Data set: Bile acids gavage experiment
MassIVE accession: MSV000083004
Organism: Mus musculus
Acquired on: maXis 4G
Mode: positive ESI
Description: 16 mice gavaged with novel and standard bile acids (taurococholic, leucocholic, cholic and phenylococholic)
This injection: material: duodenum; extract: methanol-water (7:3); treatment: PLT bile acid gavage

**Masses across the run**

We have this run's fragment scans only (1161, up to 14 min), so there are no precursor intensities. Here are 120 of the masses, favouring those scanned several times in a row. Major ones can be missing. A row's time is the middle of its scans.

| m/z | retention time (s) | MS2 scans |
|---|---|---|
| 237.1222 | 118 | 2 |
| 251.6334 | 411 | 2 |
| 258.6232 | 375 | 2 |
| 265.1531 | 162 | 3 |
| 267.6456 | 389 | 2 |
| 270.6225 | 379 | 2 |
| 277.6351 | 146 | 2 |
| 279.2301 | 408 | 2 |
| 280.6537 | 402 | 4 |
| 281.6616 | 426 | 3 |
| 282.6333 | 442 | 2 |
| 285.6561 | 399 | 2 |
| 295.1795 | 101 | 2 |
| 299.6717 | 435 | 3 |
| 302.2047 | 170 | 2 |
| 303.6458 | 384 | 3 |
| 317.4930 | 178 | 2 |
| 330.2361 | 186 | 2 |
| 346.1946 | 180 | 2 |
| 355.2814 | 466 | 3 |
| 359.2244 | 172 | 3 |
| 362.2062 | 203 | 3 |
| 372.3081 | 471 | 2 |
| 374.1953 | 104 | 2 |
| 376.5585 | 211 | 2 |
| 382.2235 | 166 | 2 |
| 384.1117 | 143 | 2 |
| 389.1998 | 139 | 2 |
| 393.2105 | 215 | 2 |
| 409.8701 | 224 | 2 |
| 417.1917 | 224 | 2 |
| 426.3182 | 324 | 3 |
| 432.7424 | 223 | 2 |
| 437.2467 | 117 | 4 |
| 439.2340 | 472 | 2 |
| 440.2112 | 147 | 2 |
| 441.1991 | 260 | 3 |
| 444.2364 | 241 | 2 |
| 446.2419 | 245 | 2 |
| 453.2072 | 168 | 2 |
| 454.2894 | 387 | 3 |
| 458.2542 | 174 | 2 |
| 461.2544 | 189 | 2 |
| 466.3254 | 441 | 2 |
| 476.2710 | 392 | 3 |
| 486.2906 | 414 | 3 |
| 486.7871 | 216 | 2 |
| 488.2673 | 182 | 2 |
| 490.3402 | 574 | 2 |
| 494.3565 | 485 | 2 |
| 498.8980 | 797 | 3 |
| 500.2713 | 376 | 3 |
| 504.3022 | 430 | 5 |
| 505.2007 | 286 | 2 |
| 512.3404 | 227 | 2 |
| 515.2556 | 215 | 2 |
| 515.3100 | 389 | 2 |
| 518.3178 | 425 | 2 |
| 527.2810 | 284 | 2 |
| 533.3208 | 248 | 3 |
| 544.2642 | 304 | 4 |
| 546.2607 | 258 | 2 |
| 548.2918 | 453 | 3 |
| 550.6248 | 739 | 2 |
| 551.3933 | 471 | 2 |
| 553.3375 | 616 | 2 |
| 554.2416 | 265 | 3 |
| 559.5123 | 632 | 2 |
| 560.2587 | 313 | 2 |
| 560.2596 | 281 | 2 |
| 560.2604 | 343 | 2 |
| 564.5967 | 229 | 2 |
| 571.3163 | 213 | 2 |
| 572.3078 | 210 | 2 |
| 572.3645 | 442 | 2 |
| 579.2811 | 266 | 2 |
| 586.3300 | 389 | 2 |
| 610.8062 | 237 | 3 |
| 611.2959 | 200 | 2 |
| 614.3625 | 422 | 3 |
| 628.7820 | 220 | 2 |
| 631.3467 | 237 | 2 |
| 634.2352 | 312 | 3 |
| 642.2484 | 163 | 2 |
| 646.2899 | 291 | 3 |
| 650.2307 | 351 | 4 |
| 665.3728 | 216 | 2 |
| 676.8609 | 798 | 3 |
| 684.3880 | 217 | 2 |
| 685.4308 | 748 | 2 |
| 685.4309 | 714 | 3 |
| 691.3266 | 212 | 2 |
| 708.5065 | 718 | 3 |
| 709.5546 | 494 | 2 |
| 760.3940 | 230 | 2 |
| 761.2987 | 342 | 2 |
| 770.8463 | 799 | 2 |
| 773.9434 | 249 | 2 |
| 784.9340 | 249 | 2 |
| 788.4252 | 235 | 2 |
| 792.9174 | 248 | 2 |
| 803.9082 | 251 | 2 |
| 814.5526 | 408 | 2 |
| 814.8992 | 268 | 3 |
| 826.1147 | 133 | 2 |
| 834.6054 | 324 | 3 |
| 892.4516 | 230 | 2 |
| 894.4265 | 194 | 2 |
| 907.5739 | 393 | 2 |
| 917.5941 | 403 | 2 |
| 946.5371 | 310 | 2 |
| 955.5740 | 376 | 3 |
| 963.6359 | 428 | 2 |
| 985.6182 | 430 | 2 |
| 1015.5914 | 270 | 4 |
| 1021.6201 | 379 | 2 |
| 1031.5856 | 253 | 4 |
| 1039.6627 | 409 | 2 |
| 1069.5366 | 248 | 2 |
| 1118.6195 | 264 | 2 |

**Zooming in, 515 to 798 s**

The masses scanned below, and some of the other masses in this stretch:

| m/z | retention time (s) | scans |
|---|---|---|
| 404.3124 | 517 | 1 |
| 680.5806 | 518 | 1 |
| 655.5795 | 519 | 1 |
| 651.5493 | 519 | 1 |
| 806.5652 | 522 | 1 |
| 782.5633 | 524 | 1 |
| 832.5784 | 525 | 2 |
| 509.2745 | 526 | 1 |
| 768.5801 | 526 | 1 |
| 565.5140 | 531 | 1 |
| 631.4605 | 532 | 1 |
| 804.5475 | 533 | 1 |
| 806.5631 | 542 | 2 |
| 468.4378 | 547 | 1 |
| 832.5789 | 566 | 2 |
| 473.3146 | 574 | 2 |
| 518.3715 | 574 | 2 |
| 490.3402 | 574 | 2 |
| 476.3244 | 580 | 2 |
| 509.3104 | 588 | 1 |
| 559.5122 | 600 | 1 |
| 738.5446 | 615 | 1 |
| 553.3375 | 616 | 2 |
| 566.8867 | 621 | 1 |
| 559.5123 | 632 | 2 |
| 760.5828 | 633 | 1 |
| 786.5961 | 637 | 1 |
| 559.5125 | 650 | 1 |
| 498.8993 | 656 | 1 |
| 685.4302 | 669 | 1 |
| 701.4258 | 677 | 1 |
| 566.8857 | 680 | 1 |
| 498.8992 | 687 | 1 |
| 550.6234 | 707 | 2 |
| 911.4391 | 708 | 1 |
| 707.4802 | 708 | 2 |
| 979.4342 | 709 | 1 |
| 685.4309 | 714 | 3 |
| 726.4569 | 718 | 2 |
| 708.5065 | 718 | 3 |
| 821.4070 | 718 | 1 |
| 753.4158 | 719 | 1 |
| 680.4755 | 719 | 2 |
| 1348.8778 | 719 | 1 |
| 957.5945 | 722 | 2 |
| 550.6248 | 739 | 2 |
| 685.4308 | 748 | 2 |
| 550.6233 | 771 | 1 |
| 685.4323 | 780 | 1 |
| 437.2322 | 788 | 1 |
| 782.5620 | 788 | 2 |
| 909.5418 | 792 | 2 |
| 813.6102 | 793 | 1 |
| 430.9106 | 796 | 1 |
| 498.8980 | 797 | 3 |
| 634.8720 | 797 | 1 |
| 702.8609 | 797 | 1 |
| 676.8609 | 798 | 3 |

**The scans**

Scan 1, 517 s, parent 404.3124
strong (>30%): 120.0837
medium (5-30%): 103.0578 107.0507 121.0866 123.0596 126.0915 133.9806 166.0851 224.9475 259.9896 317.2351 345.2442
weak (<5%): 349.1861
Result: The ion is C25H42NO3+. A better scan would help confirm this. Some main peaks are unassigned, so the spectrum may be mixed.

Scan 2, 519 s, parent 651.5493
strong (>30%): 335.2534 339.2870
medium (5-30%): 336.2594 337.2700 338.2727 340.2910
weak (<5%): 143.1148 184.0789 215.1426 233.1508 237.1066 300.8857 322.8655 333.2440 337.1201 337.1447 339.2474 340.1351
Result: The ion is C38H76NaO6+. A better scan would help confirm this.

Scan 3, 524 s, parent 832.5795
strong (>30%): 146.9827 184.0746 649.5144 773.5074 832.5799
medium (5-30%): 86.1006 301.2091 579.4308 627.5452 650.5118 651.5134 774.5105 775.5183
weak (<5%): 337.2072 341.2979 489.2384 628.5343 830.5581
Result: Best ion formula, uncertain: C46H84NNaO8P+. Estimated probability 0.61. Class: Glycerophospholipids.
Fragment ions:
- 832.5799: precursor
- 773.5074: C43H75NaO8P+ (C3H9N lost)
- 184.0746: C12H10NO+
- 146.9827: C2H5NaO4P+

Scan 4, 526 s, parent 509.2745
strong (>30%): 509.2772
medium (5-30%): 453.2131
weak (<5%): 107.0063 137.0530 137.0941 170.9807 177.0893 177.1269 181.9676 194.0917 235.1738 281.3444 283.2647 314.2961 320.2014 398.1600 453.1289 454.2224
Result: Best ion formula, uncertain: C29H43NaO4P+. This ion alone may not settle the call.

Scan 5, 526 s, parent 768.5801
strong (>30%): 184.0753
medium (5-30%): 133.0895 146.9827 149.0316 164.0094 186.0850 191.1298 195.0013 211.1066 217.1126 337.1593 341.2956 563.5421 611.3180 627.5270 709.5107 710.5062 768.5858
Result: Best ion formula, uncertain: C44H83NO7P+. A better scan would help confirm this. Estimated probability 0.68.
Fragment ions:
- 768.5858: precursor
- 184.0753: C12H10NO+

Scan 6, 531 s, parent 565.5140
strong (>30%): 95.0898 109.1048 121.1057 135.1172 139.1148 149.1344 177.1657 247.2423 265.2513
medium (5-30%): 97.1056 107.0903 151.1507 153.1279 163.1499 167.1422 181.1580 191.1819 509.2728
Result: The ion is C36H69O4+. A better scan would help confirm this. Some main peaks are unassigned, so the spectrum may be mixed.

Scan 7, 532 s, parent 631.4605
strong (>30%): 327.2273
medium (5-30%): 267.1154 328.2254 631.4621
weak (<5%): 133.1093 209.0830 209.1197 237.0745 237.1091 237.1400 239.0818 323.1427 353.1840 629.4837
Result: Best ion formula, uncertain: C40H64NaO4+. A better scan would help confirm this.

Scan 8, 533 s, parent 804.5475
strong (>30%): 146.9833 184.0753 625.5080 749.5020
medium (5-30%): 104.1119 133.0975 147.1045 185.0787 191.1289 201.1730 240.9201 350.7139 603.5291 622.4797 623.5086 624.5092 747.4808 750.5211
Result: Probably PC 38:7, C46H78NO8P, as [M+H]+. Estimated probability 0.76.
Fragment ions:
- 750.5211: C46H73NO5P+ (3 H2O lost)
- 749.5020: C42H72NO8P+•
- 191.1289: C9H19O4+
- 184.0753: C12H10NO+
- 147.1045: C10H13N+•
- 146.9833: C4H4O4P+

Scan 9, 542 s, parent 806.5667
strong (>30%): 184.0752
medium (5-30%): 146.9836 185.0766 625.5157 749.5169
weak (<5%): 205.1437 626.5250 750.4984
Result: Likely formula C46H80NO8P ([M+H]+, ion C46H81NO8P+). Estimated probability 0.87. Class: Glycerophospholipids.
Fragment ions:
- 184.0752: C12H10NO+
- 146.9836: C4H4O4P+

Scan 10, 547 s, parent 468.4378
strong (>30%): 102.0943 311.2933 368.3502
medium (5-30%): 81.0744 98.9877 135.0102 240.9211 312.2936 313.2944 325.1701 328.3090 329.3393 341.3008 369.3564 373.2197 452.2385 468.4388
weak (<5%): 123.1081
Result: Best ion formula, uncertain: C29H58NO3+. A better scan would help confirm this. Estimated probability 0.89.
Fragment ions:
- 468.4388: precursor
- 368.3502: C23H46NO2+
- 311.2933: C20H39O2+

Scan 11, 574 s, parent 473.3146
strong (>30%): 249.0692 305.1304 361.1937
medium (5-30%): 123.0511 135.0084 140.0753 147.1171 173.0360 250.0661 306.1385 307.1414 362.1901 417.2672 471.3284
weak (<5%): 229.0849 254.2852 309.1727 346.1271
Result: Likely formula C29H45O3P ([M+H]+, ion C29H46O3P+). Estimated probability 0.86. Class: Benzene and substituted derivatives. A better scan would help confirm this.
Fragment ions:
- 361.1937: C21H30O3P+
- 305.1304: C17H22O3P+
- 173.0360: C7H10O3P+
- 147.1171: C11H15+
Structure candidates for C29H45O3P [M+H]+, most likely first:
- 0.20 CC(C)(C)c1ccc(OP(C)(=O)Oc2ccc(C(C)(C)C)cc2C(C)(C)C)c(C(C)(C)C)c1
- 0.11 bis(2,4-ditert-butylphenyl) methyl phosphite, COP(Oc1ccc(C(C)(C)C)cc1C(C)(C)C)Oc1ccc(C(C)(C)C)cc1C(C)(C)C
- 0.09 Cc1cc(C(C)(C)C)c(OP(O)Oc2ccc(C(C)(C)C)cc2C(C)(C)C)c(C(C)(C)C)c1
- 0.60 not listed

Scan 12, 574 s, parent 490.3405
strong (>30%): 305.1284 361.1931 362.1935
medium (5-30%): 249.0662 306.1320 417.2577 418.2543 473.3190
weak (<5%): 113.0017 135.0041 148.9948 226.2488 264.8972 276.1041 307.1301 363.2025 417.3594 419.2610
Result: Elutes with scan 11, and the two masses fit one molecule, C29H45O3P, as [M+H]+ there and [M+NH4]+ here. That would make the ion C29H49NO3P+.
Fragment ions:
- 473.3190: C29H46O3P+ (NH3 lost)
- 417.2577: C25H38O3P+ (C4H11N lost)
- 361.1931: C21H30O3P+
- 305.1284: C17H22O3P+
- 249.0662: C13H14O3P+
Structure candidates for C29H45O3P [M+NH4]+, most likely first:
- 0.29 bis(2,4-ditert-butylphenyl) methyl phosphite, COP(Oc1ccc(C(C)(C)C)cc1C(C)(C)C)Oc1ccc(C(C)(C)C)cc1C(C)(C)C
- 0.08 CC(C)(C)c1ccc(OP(C)(=O)Oc2ccc(C(C)(C)C)cc2C(C)(C)C)c(C(C)(C)C)c1
- 0.63 not listed

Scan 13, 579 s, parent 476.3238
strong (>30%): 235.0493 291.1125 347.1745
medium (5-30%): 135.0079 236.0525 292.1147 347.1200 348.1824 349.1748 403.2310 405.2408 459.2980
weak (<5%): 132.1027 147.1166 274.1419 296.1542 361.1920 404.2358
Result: Likely formula C30H41N3O2 ([M+H]+, ion C30H42N3O2+). A better scan would help confirm this. Estimated probability 0.72.
Fragment ions:
- 459.2980: C30H39N2O2+ (NH3 lost)
- 348.1824: C22H24N2O2+•
- 347.1745: C22H23N2O2+
- 291.1125: C18H15N2O2+
- 132.1027: C6H14NO2+
Structure candidates for C30H38N2O2 [M+NH4]+, most likely first:
- 0.12 Elacestrant, CCNCCc1ccc(CN(CC)c2cc(OC)ccc2C2CCc3cc(O)ccc3C2)cc1
- 0.88 not listed

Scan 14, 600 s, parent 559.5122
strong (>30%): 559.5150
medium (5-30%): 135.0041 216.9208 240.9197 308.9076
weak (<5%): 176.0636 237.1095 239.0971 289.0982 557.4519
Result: Best ion formula, uncertain: C34H68N2NaO2+. This ion alone may not settle the call.

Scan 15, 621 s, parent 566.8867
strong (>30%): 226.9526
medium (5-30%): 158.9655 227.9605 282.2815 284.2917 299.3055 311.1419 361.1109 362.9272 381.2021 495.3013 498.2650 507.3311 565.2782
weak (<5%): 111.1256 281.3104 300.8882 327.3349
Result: Likely salt cluster ion. A better scan would help confirm this. Estimated probability 0.79.

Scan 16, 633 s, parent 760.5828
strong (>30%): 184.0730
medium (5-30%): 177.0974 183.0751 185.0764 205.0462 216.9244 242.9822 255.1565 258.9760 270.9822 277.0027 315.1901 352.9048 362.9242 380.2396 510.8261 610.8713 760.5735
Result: phosphatidylcholine; PC 34:1; C42H82NO8P; [M+H]+. Only the total of carbons and double bonds is known.
Fragment ions:
- 205.0462: C4H14O7P+
- 184.0730: C5H15NO4P+

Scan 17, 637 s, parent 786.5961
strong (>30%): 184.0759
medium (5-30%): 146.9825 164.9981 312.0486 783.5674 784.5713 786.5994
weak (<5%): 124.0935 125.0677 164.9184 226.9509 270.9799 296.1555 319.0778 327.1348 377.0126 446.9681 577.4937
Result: Best ion formula, uncertain: C44H85NO8P+. Estimated probability 0.80. Class: Glycerophospholipids.
Fragment ions:
- 786.5994: precursor
- 184.0759: C12H10NO+

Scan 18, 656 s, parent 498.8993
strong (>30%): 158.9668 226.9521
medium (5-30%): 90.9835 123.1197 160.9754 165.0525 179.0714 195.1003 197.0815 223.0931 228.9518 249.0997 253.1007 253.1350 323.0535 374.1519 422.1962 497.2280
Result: Likely salt cluster ion. A better scan would help confirm this. Estimated probability 0.79.

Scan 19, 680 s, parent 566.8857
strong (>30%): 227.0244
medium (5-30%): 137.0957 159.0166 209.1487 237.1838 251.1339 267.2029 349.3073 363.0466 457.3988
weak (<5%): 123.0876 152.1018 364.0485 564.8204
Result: Likely salt cluster ion. A better scan would help confirm this. Estimated probability 0.61.

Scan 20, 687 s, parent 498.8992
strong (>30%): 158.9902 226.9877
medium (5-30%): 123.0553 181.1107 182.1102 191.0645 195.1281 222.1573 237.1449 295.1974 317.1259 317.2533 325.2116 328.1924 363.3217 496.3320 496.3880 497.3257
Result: Likely salt cluster ion. A better scan would help confirm this. Estimated probability 0.73.

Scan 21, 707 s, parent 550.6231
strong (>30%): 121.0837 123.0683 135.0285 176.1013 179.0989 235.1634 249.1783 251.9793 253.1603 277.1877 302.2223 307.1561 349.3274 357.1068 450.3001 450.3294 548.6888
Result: Best ion formula, uncertain: C38H80N+. A better scan would help confirm this.

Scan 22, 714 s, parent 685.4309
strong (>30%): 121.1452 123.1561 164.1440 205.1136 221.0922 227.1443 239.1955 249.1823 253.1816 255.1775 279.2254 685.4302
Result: Best ion formula, uncertain: C42H63NaO4P+. This ion alone may not settle the call.

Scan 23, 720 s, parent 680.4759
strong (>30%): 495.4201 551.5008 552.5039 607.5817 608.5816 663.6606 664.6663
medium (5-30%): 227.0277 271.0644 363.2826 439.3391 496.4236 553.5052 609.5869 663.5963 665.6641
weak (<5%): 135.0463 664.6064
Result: Best ion formula, uncertain: C42H67NO4P+. A better scan would help confirm this. Some main peaks are unassigned, so the spectrum may be mixed.

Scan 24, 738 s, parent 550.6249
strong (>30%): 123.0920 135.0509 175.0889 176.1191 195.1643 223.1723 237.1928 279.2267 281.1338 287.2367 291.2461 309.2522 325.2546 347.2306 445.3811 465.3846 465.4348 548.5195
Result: Best ion formula, uncertain: C38H80N+.

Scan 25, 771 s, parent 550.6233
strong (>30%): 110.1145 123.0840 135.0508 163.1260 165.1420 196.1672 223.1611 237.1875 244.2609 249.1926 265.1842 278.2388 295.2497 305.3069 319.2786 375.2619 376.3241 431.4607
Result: Best ion formula, uncertain: C38H80N+. A better scan would help confirm this.

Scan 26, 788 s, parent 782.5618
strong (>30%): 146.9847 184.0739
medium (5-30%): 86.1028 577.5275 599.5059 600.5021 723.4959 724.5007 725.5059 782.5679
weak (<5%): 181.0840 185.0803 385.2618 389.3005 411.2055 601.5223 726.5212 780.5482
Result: The ion is C42H82NNaO8P+. Estimated probability 0.97. Class: Glycerophospholipids.
Fragment ions:
- 782.5679: precursor
- 725.5059: C39H75NaO8P+ (C3H7N lost)
- 723.4959: C39H73NaO8P+ (C3H9N lost)
- 601.5223: C39H69O4+
- 599.5059: C39H67O4+
- 185.0803: C9H13O4+
- 146.9847: C4H4O4P+

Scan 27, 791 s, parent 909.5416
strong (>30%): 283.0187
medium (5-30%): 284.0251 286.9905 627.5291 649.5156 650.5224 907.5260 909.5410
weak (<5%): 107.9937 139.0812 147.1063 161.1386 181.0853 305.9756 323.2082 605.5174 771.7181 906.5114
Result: A weak lead: PI 38:4, C47H83O13P, [M+Na]+. Estimated probability 0.52.
Fragment ions:
- 909.5410: precursor
- 283.0187: C6H13NaO9P+
- 181.0853: C10H13O3+

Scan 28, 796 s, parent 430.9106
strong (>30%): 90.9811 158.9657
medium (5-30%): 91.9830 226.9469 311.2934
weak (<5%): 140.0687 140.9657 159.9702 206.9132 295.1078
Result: Likely salt cluster ion. Estimated probability 0.84.

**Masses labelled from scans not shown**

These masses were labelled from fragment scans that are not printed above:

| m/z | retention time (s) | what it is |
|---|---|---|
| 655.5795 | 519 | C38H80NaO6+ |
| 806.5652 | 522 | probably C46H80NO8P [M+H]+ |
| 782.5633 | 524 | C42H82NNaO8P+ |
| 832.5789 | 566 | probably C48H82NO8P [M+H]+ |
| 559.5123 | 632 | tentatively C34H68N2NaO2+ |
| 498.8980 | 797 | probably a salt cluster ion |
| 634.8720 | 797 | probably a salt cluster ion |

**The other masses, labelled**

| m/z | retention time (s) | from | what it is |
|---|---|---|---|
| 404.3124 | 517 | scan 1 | probably C25H42NO3+ (the spectrum may be mixed) |
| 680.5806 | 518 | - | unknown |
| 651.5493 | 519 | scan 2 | probably C38H76NaO6+ |
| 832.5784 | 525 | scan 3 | tentatively C46H84NNaO8P+ |
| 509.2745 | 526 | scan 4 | tentatively C29H43NaO4P+ |
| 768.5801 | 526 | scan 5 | tentatively C44H83NO7P+ |
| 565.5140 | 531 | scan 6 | probably C36H69O4+ (the spectrum may be mixed) |
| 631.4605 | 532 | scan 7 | tentatively C40H64NaO4+ |
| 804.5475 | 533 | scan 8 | likely PC 38:7, C46H78NO8P [M+H]+ |
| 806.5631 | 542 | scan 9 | probably C46H80NO8P [M+H]+ |
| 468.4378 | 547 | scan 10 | tentatively C29H58NO3+ |
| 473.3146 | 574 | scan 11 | probably C29H45O3P [M+H]+ |
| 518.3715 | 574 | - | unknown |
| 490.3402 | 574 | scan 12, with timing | probably [M+NH4]+ of the molecule that gives 473.3146 (C29H45O3P) |
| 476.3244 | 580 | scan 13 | probably C30H41N3O2 [M+H]+ |
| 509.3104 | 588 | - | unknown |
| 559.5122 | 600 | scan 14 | tentatively C34H68N2NaO2+ |
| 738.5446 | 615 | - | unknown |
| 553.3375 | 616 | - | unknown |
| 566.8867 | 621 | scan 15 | probably a salt cluster ion |
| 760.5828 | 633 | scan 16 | PC 34:1, C42H82NO8P [M+H]+ |
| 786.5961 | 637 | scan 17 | tentatively C44H85NO8P+ |
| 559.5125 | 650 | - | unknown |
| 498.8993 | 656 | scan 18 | probably a salt cluster ion |
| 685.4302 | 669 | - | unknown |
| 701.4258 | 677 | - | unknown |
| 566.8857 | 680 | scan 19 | probably a salt cluster ion |
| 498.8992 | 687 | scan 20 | probably a salt cluster ion |
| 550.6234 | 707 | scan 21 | tentatively C38H80N+ |
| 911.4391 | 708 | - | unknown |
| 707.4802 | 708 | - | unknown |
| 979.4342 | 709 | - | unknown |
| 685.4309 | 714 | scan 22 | tentatively C42H63NaO4P+ |
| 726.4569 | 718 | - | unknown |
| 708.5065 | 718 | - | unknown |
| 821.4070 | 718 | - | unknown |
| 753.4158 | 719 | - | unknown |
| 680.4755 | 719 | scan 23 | tentatively C42H67NO4P+ (the spectrum may be mixed) |
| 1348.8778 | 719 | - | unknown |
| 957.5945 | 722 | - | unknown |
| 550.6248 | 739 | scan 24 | tentatively C38H80N+ |
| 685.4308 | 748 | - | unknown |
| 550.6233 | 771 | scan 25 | tentatively C38H80N+ |
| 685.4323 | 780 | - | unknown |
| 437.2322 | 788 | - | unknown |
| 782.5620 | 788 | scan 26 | C42H82NNaO8P+ |
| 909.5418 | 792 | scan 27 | tentatively PI 38:4, C47H83O13P [M+Na]+ |
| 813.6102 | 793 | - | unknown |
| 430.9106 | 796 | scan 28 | probably a salt cluster ion |
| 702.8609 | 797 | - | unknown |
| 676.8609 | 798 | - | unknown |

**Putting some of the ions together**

- At 574 s, 2 masses probably come from one molecule, C29H45O3P: 473.3146 [M+H]+ and 490.3402 [M+NH4]+.